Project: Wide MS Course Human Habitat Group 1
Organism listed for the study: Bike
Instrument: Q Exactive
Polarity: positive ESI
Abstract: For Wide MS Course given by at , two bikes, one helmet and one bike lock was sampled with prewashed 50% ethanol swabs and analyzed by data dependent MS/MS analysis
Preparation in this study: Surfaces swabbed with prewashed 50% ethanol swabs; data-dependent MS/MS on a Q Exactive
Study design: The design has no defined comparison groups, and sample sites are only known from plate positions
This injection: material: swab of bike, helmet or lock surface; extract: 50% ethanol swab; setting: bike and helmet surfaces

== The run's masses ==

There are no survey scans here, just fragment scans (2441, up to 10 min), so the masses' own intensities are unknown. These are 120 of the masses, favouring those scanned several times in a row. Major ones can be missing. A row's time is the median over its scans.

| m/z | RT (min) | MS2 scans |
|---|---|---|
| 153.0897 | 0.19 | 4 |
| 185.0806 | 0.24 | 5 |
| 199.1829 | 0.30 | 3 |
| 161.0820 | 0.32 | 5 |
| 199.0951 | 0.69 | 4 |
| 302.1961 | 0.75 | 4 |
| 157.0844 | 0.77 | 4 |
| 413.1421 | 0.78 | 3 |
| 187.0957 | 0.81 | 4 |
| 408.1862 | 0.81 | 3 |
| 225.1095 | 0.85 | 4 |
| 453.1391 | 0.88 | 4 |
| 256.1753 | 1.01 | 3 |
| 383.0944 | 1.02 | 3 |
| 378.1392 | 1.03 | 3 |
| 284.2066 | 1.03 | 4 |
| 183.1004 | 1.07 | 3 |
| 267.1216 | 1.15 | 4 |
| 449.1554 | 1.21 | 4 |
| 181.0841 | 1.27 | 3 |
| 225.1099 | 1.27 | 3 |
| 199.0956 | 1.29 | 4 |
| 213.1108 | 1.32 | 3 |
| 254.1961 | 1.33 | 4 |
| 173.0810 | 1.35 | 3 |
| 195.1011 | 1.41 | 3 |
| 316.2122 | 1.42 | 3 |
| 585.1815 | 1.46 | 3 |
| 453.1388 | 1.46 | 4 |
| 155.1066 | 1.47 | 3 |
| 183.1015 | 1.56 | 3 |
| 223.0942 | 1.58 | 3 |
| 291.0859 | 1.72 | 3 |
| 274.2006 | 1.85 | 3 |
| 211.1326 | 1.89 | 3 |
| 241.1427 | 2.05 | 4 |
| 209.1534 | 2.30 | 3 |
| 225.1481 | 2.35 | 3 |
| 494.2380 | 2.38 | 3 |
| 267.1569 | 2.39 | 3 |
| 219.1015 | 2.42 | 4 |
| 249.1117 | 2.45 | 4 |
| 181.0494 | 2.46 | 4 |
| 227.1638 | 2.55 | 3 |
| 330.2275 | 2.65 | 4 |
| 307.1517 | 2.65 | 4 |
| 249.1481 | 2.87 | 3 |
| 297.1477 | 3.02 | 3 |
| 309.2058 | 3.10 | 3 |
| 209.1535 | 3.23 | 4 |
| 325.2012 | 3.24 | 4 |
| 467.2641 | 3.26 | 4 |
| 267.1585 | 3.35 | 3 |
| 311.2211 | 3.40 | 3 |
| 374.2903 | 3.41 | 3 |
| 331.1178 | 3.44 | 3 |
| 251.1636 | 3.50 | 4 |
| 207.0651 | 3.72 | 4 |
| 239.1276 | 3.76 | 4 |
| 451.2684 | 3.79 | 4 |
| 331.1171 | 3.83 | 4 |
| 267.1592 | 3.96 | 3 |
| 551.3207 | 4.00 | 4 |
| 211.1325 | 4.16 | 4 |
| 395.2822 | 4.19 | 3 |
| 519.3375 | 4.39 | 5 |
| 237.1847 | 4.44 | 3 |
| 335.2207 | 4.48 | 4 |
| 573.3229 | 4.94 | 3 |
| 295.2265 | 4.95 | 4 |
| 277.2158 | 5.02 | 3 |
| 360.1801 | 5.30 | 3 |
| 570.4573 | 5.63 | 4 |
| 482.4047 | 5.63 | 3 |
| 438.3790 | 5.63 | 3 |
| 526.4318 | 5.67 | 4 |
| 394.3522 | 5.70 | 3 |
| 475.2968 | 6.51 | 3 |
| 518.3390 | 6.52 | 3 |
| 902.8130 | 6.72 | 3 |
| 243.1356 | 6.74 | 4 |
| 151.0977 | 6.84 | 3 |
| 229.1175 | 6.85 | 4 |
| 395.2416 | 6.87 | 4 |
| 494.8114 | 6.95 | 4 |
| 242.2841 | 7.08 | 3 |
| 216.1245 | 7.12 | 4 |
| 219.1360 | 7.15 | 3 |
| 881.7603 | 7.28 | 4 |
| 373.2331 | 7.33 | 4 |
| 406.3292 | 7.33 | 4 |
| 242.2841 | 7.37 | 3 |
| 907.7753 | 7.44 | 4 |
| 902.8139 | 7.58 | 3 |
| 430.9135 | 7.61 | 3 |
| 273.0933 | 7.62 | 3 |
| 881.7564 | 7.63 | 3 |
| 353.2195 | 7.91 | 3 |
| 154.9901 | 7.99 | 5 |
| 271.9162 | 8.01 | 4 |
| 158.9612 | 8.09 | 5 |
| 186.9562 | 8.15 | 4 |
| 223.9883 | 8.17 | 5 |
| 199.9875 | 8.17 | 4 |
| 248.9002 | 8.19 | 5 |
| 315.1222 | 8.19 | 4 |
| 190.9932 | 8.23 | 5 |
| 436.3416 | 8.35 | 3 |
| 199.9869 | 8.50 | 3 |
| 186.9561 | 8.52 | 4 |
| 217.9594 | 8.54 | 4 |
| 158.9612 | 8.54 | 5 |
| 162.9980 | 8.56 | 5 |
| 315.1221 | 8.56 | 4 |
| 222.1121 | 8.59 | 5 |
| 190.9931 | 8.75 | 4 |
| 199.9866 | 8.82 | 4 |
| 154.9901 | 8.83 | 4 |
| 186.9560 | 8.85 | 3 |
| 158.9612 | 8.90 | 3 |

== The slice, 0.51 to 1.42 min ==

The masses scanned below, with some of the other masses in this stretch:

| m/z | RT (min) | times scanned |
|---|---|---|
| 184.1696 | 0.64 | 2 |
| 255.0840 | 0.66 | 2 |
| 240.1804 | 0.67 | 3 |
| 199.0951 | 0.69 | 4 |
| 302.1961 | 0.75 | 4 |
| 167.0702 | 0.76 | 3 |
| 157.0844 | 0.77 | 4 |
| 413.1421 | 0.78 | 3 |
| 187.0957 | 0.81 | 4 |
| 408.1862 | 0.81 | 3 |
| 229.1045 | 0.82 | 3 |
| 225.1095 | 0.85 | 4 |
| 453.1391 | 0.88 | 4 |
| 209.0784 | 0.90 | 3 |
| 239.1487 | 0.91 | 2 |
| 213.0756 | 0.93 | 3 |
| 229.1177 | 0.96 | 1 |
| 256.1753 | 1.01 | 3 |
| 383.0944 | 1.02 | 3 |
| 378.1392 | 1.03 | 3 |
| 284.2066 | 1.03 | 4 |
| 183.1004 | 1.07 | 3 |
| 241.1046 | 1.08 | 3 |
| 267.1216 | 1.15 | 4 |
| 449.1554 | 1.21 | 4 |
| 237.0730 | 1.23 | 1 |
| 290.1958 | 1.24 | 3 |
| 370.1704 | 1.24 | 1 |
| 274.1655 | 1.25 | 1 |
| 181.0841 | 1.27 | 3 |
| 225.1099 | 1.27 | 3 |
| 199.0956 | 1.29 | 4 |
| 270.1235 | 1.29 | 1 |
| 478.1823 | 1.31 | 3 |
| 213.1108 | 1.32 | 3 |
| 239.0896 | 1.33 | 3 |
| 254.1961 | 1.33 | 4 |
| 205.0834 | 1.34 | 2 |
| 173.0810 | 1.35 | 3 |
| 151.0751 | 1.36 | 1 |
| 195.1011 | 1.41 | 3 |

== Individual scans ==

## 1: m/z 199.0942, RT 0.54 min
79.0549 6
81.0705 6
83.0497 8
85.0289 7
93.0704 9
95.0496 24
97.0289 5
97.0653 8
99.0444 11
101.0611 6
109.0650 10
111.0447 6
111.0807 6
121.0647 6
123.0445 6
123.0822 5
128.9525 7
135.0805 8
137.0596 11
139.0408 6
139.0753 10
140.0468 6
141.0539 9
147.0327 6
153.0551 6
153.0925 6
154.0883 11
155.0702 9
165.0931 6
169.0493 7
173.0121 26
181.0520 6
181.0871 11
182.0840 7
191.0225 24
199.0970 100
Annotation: The ion is C10H15O4+.
Assigned peaks: m/z 79.0549 C6H7+ | m/z 81.0705 C6H9+ | m/z 83.0497 C5H7O+ | m/z 85.0289 C4H5O2+ | m/z 93.0704 C7H9+ | m/z 95.0496 C6H7O+ | m/z 97.0289 C5H5O2+ | m/z 97.0653 C6H9O+ | m/z 99.0444 C5H7O2+ | m/z 109.0650 C7H9O+ (C3H6O3 lost) | m/z 111.0447 C6H7O2+ (C4H8O2 lost) | m/z 111.0807 C7H11O+ (C3H4O3 lost) | m/z 121.0647 C8H9O+ (C2H6O3 lost) | m/z 123.0445 C7H7O2+ (C3H8O2 lost) | m/z 137.0596 C8H9O2+ (C2H6O2 lost) | m/z 139.0753 C8H11O2+ (C2H4O2 lost) | m/z 140.0468 C7H8O3+• | m/z 141.0539 C7H9O3+ (C3H6O lost) | m/z 153.0551 C8H9O3+ (C2H6O lost) | m/z 155.0702 C8H11O3+ (C2H4O lost) | m/z 169.0493 C8H9O4+ (C2H6 lost) | m/z 181.0871 C10H13O3+ (H2O lost) | m/z 199.0970 C10H15O4+ (precursor)

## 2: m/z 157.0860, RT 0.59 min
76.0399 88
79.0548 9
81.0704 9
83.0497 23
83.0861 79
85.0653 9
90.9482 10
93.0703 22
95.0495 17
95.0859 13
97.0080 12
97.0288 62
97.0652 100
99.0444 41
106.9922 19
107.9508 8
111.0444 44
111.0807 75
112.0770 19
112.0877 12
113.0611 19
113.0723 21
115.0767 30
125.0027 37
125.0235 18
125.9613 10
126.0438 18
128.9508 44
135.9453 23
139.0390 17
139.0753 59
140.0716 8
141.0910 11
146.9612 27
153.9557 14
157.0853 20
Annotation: Ion C8H13O3+, likely [M+H]+ of C8H12O3; structure open.
Assigned peaks: m/z 79.0548 C6H7+ (C2H6O3 lost) | m/z 81.0704 C6H9+ (C2H4O3 lost) | m/z 83.0497 C5H7O+ (C3H6O2 lost) | m/z 83.0861 C6H11+ (C2H2O3 lost) | m/z 85.0653 C5H9O+ (C3H4O2 lost) | m/z 93.0703 C7H9+ (CH2O2 + H2O lost) | m/z 95.0495 C6H7O+ (C2H6O2 lost) | m/z 95.0859 C7H11+ (CH2O3 lost) | m/z 97.0288 C5H5O2+ (C3H8O lost) | m/z 97.0652 C6H9O+ (C2H4O2 lost) | m/z 99.0444 C5H7O2+ (C3H6O lost) | m/z 111.0444 C6H7O2+ (C2H6O lost) | m/z 111.0807 C7H11O+ (CH2O2 lost) | m/z 139.0753 C8H11O2+ (H2O lost) | m/z 157.0853 C8H13O3+ (precursor)

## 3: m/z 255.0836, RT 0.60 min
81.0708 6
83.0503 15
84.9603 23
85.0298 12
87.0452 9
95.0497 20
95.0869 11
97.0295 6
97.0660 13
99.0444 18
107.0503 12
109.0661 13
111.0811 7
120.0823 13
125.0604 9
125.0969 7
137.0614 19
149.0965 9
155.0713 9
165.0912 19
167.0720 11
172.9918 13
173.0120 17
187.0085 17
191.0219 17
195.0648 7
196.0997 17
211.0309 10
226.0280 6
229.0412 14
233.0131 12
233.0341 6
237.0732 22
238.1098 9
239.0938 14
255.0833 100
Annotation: Neutral losses: H2O to 237.0732. Small ions: 125.0604 C7H9O2+, 111.0811 C7H11O+, 99.0444 C5H7O2+, 95.0497 C6H7O+.

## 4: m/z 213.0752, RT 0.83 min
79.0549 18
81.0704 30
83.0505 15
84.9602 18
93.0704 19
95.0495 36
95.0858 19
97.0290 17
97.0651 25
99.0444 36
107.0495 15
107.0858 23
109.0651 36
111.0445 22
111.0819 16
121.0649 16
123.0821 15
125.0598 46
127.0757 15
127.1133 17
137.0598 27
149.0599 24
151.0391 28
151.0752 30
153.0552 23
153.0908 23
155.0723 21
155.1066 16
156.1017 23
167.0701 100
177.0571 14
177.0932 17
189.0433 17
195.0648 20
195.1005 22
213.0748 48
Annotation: Ion C10H13O5+, likely [M+H]+ of C10H12O5; structure open.
Assigned peaks: m/z 79.0549 C6H7+ | m/z 81.0704 C6H9+ | m/z 93.0704 C7H9+ | m/z 95.0495 C6H7O+ | m/z 95.0858 C7H11+ | m/z 97.0290 C5H5O2+ | m/z 97.0651 C6H9O+ | m/z 99.0444 C5H7O2+ | m/z 107.0495 C7H7O+ | m/z 107.0858 C8H11+ | m/z 109.0651 C7H9O+ | m/z 111.0445 C6H7O2+ | m/z 121.0649 C8H9O+ (C2H4O4 lost) | m/z 125.0598 C7H9O2+ (C3H4O3 lost) | m/z 127.0757 C7H11O2+ (C3H2O3 lost) | m/z 137.0598 C8H9O2+ (C2H4O3 lost) | m/z 149.0599 C9H9O2+ (CH2O2 + H2O lost) | m/z 151.0391 C8H7O3+ (C2H6O2 lost) | m/z 151.0752 C9H11O2+ (CH2O3 lost) | m/z 153.0552 C8H9O3+ (C2H4O2 lost) | m/z 167.0701 C9H11O3+ (CH2O2 lost) | m/z 195.0648 C10H11O4+ (H2O lost) | m/z 213.0748 C10H13O5+ (precursor)

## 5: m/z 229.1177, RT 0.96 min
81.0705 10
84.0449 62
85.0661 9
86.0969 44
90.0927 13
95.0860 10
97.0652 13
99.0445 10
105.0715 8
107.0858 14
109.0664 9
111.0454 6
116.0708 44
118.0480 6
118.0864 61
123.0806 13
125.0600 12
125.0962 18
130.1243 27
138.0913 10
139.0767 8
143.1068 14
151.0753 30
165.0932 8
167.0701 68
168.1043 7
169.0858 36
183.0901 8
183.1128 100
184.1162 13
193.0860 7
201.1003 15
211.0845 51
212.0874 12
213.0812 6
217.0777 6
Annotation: Ion C10H17N2O4+, likely [M+H]+ of C10H16N2O4; structure open.
Assigned peaks: m/z 81.0705 C6H9+ | m/z 84.0449 C4H6NO+ | m/z 86.0969 C5H12N+ | m/z 95.0860 C7H11+ | m/z 97.0652 C6H9O+ | m/z 99.0445 C5H7O2+ | m/z 107.0858 C8H11+ | m/z 116.0708 C5H10NO2+ | m/z 118.0864 C5H12NO2+ | m/z 125.0600 C7H9O2+ | m/z 138.0913 C8H12NO+ (C2H5NO3 lost) | m/z 143.1068 C8H15O2+ (C2H2N2O2 lost) | m/z 151.0753 C9H11O2+ (CH6N2O2 lost) | m/z 167.0701 C9H11O3+ (CH6N2O lost) | m/z 169.0858 C9H13O3+ (CH4N2O lost) | m/z 183.1128 C9H15N2O2+ (CH2O2 lost) | m/z 211.0845 C10H13NO4+•

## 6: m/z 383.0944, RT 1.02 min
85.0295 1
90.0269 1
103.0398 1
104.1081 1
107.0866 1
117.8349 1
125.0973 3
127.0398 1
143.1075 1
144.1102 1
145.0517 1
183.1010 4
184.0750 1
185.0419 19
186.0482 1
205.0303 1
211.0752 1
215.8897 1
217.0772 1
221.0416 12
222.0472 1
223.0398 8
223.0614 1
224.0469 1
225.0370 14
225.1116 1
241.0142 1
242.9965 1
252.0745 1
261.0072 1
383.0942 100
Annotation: Ion C15H20NaO10+, likely [M+Na]+ of C15H20O10; structure open.
Possible structures for C15H20O10 [M+Na]+ (probability): Glucosyringic acid, COc1cc(C(=O)O)cc(OC)c1OC1OC(CO)C(O)C(O)C1O: 0.06 | Benzoic acid + 1O, 2MeO, O-Hex, COc1cc(C(=O)OC2OC(CO)C(O)C(O)C2O)cc(OC)c1O: 0.06 | not listed: 0.88
Assigned peaks: m/z 85.0295 C4H5O2+ | m/z 127.0398 C6H7O3+ | m/z 143.1075 C8H15O2+ | m/z 183.1010 C10H15O3+ | m/z 185.0419 C6H10NaO5+ | m/z 221.0416 C9H10NaO5+ | m/z 225.0370 C8H10NaO6+ | m/z 225.1116 C12H17O4+ | m/z 383.0942 C15H20NaO10+ (precursor)

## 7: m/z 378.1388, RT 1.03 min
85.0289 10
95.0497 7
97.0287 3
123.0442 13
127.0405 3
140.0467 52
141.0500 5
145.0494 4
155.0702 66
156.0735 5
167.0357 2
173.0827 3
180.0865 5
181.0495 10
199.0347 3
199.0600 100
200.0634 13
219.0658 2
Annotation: Appears at about the same time as scan 6, and together they fit one molecule, C15H20O10, as [M+Na]+ there and [M+NH4]+ here. [M+NH4]+ of C15H20O10: Glucosyringic acid, COc1cc(C(=O)O)cc(OC)c1OC1OC(CO)C(O)C(O)C1O, or an isomer much like it.
Possible structures for C15H20O10 [M+NH4]+ (probability): Glucosyringic acid, COc1cc(C(=O)O)cc(OC)c1OC1OC(CO)C(O)C(O)C1O: 0.40 | Benzoic acid + 1O, 2MeO, O-Hex, COc1cc(C(=O)OC2OC(CO)C(O)C(O)C2O)cc(OC)c1O: 0.12 | not listed: 0.48
Assigned peaks: m/z 85.0289 C4H5O2+ | m/z 95.0497 C6H7O+ | m/z 123.0442 C7H7O2+ | m/z 140.0467 C7H8O3+• | m/z 145.0494 C6H9O4+ | m/z 155.0702 C8H11O3+ | m/z 180.0865 C6H14NO5+ | m/z 181.0495 C9H9O4+ | m/z 199.0600 C9H11O5+

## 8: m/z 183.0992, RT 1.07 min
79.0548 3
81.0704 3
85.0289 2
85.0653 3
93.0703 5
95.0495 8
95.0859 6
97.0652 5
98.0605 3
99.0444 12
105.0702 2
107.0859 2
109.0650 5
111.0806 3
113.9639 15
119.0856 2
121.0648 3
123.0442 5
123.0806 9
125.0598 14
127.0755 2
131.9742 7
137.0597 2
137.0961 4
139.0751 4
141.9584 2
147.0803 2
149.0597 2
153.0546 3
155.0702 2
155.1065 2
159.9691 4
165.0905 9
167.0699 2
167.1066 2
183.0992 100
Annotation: Level 4: C6H11N6O+.

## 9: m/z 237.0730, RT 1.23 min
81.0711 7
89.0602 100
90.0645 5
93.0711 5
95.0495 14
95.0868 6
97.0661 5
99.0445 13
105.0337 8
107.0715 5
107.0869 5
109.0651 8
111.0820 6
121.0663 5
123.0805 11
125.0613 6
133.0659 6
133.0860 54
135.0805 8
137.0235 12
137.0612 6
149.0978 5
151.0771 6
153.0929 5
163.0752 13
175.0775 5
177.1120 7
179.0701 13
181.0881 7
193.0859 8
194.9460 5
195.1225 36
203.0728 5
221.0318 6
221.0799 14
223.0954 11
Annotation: The ion is C10H14NaO5+. This ion alone may not settle the call.
Assigned peaks: m/z 89.0602 C4H9O2+ | m/z 95.0495 C6H7O+ | m/z 99.0445 C5H7O2+ | m/z 105.0337 C7H5O+ | m/z 109.0651 C7H9O+ | m/z 133.0659 C9H9O+ | m/z 137.0235 C7H5O3+ | m/z 163.0752 C10H11O2+ | m/z 179.0701 C10H11O3+

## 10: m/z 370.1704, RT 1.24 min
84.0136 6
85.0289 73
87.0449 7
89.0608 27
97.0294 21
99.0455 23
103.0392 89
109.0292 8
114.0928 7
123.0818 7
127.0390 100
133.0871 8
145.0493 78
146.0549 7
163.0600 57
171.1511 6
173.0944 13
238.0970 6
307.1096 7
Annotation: Ion C14H28NO10+, likely [M+NH4]+ of C14H24O10; structure open.
Possible structures for C14H24O10 [M+NH4]+ (probability): CCOC1OC(COC(=O)CC(C)(O)CC(=O)O)C(O)C(O)C1O: 0.23 | CCOC1OC(CO)C(OC(=O)CC(C)(O)CC(=O)O)C(O)C1O: 0.07 | not listed: 0.70
Assigned peaks: m/z 85.0289 C4H5O2+ | m/z 87.0449 C4H7O2+ | m/z 97.0294 C5H5O2+ | m/z 103.0392 C4H7O3+ | m/z 109.0292 C6H5O2+ | m/z 127.0390 C6H7O3+ | m/z 145.0493 C6H9O4+ | m/z 163.0600 C6H11O5+

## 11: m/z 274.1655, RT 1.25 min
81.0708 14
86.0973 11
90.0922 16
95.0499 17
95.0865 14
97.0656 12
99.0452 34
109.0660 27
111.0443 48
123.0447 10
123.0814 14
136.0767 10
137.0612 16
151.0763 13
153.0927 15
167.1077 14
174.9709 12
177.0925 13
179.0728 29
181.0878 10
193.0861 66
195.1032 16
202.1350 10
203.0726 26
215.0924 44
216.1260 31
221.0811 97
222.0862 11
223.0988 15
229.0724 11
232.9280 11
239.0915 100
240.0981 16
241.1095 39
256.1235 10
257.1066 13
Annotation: Neutral losses: C3H9N to 215.0924. Small ions: 167.1077 C10H15O2+, 111.0443 C6H7O2+, 97.0656 C6H9O+, 95.0499 C6H7O+, 90.0922 C4H12NO+.

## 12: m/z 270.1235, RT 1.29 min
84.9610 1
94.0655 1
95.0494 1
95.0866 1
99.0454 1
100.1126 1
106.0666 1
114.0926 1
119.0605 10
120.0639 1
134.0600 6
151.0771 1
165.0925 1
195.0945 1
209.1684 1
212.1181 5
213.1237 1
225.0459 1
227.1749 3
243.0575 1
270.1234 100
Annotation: Ion C15H16N3O2+, likely [M+H]+ of C15H15N3O2; structure open.
Assigned peaks: m/z 94.0655 C6H8N+ | m/z 95.0494 C6H7O+ | m/z 95.0866 C7H11+ | m/z 119.0605 C7H7N2+ | m/z 134.0600 C8H8NO+ | m/z 212.1181 C13H14N3+ (C2H2O2 lost) | m/z 270.1234 C15H16N3O2+ (precursor)

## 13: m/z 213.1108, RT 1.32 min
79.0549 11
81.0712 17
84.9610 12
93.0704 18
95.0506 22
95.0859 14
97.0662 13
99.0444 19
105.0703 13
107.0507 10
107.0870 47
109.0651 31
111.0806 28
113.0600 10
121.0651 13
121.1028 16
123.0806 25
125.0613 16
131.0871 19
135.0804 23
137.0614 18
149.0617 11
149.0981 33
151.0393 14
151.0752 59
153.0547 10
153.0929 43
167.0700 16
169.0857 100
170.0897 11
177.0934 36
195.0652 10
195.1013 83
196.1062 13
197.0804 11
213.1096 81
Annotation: Neutral losses: H2O to 195.1013, C2H6O to 167.0700. Small ions: 153.0547 C8H9O3+, 121.0651 C8H9O+, 113.0600 C6H9O2+, 111.0806 C7H11O+, 109.0651 C7H9O+, 105.0703 C8H9+, 99.0444 C5H7O2+, 95.0859 C7H11+, 93.0704 C7H9+, 79.0549 C6H7+.

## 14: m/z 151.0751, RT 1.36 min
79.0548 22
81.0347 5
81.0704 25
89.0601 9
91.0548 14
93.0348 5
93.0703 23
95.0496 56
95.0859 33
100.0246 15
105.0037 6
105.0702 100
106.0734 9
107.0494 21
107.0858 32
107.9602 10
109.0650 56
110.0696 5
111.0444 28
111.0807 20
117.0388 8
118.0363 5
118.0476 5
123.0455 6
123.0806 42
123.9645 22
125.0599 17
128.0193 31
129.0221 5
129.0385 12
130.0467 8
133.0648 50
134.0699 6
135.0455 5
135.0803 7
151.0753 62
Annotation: The ion is C9H11O2+. Possibly formed in the source.
Assigned peaks: m/z 79.0548 C6H7+ (C3H4O2 lost) | m/z 81.0704 C6H9+ (C3H2O2 lost) | m/z 91.0548 C7H7+ (C2H4O2 lost) | m/z 93.0703 C7H9+ (C2H2O2 lost) | m/z 95.0496 C6H7O+ (C3H4O lost) | m/z 95.0859 C7H11+ (C2O2 lost) | m/z 105.0702 C8H9+ (CH2O2 lost) | m/z 107.0494 C7H7O+ (C2H4O lost) | m/z 107.0858 C8H11+ (CO2 lost) | m/z 109.0650 C7H9O+ (C2H2O lost) | m/z 111.0444 C6H7O2+ (C3H4 lost) | m/z 125.0599 C7H9O2+ (C2H2 lost) | m/z 133.0648 C9H9O+ (H2O lost) | m/z 151.0753 C9H11O2+ (precursor)

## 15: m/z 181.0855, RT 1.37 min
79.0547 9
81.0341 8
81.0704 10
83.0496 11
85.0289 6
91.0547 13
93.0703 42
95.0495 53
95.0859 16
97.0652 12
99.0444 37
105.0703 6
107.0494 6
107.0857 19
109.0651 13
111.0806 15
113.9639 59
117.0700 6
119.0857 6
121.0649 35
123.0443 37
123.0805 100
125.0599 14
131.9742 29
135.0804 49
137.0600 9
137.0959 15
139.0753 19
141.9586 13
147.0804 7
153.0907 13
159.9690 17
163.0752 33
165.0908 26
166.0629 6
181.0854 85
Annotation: Tentative composition C10H13O3+.
Assigned peaks: m/z 79.0547 C6H7+ | m/z 81.0341 C5H5O+ | m/z 81.0704 C6H9+ | m/z 83.0496 C5H7O+ (C5H6O2 lost) | m/z 85.0289 C4H5O2+ (C6H8O lost) | m/z 91.0547 C7H7+ (C3H6O3 lost) | m/z 93.0703 C7H9+ (C3H4O3 lost) | m/z 95.0495 C6H7O+ (C4H6O2 lost) | m/z 95.0859 C7H11+ (C3H2O3 lost) | m/z 97.0652 C6H9O+ (C4H4O2 lost) | m/z 99.0444 C5H7O2+ (C5H6O lost) | m/z 105.0703 C8H9+ (C2H4O3 lost) | m/z 107.0494 C7H7O+ (C3H6O2 lost) | m/z 107.0857 C8H11+ (C2H2O3 lost) | m/z 109.0651 C7H9O+ (C3H4O2 lost) | m/z 111.0806 C7H11O+ (C3H2O2 lost) | m/z 117.0700 C9H9+ (CH2O2 + H2O lost) | m/z 119.0857 C9H11+ (CH2O3 lost) | m/z 121.0649 C8H9O+ (C2H4O2 lost) | m/z 123.0443 C7H7O2+ (C3H6O lost) | m/z 125.0599 C7H9O2+ (C3H4O lost) | m/z 137.0600 C8H9O2+ (C2H4O lost) | m/z 137.0959 C9H13O+ (CO2 lost) | m/z 139.0753 C8H11O2+ (C2H2O lost) | m/z 153.0907 C9H13O2+ (CO lost) | m/z 163.0752 C10H11O2+ (H2O lost) | m/z 181.0854 C10H13O3+ (precursor)

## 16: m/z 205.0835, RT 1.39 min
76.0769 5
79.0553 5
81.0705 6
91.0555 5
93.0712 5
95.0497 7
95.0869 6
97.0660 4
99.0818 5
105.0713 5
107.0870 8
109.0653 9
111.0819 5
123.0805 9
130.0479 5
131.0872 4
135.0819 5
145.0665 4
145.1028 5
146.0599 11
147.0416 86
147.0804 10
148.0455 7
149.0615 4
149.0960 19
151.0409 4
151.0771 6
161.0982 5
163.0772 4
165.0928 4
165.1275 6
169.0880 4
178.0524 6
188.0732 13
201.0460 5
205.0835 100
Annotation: Tentative composition C10H14NaO3+. A better scan would help confirm this.
Assigned peaks: m/z 79.0553 C6H7+ | m/z 81.0705 C6H9+ | m/z 95.0497 C6H7O+ | m/z 109.0653 C7H9O+ (C3H5NaO2 lost) | m/z 147.0416 C7H8NaO2+ (C3H6O lost) | m/z 147.0804 C10H11O+ | m/z 205.0835 C10H14NaO3+ (precursor)

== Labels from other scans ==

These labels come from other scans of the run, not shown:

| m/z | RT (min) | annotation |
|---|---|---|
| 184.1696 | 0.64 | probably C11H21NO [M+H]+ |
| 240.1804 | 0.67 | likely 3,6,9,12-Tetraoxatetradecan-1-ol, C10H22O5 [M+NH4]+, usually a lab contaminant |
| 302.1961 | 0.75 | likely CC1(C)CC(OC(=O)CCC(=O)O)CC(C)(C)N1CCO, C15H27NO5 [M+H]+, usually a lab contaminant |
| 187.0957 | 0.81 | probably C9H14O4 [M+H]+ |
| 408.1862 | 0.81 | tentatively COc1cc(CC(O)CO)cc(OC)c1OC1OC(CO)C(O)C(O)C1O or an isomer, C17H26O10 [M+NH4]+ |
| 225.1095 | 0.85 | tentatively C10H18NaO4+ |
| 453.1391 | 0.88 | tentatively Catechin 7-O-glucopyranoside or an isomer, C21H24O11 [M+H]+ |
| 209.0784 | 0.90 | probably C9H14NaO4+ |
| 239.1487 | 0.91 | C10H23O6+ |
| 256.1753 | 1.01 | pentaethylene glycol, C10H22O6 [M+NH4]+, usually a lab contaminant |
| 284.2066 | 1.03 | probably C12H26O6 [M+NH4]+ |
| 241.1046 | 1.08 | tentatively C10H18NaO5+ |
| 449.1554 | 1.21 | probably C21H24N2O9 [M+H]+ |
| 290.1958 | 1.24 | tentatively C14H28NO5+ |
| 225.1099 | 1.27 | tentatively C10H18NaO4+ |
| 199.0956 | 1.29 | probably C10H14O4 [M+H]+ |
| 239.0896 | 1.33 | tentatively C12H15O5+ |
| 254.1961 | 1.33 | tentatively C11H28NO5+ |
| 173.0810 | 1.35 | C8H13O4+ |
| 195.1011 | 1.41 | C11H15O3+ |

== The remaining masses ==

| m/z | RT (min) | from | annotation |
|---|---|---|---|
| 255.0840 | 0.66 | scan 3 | unknown |
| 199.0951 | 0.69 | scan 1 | C10H15O4+ |
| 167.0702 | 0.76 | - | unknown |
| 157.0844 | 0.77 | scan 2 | probably C8H12O3 [M+H]+ |
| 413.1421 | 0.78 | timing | probably [M+Na]+ of the molecule that gives 408.1862 (tentatively COc1cc(CC(O)CO)cc(OC)c1OC1OC(CO)C(O)C(O)C1O or an isomer) |
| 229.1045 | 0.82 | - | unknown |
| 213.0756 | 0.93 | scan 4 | probably C10H12O5 [M+H]+ |
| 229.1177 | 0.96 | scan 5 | probably C10H16N2O4 [M+H]+ |
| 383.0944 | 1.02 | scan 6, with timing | probably [M+Na]+ of the molecule that gives 378.1392 (Glucosyringic acid or an isomer) |
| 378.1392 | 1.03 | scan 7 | Glucosyringic acid or an isomer, C15H20O10 [M+NH4]+ |
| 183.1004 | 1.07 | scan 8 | C6H11N6O+ |
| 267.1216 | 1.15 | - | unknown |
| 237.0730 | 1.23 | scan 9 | probably C10H14NaO5+ |
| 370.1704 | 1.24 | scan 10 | probably C14H24O10 [M+NH4]+ |
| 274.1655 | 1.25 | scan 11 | unknown |
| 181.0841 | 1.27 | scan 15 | tentatively C10H13O3+ |
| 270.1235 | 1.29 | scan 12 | probably C15H15N3O2 [M+H]+ |
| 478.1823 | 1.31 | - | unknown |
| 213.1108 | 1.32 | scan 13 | unknown |
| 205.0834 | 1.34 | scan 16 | tentatively C10H14NaO3+ |
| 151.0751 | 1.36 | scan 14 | C9H11O2+ |

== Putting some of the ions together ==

- At 0.81 min, 2 masses probably come from one molecule, tentatively COc1cc(CC(O)CO)cc(OC)c1OC1OC(CO)C(O)C(O)C1O or an isomer (C17H26O10): 408.1862 [M+NH4]+ and 413.1421 [M+Na]+.
- At 1.03 min, 2 masses probably come from one molecule, Glucosyringic acid or an isomer (C15H20O10): 378.1392 [M+NH4]+ and 383.0944 [M+Na]+.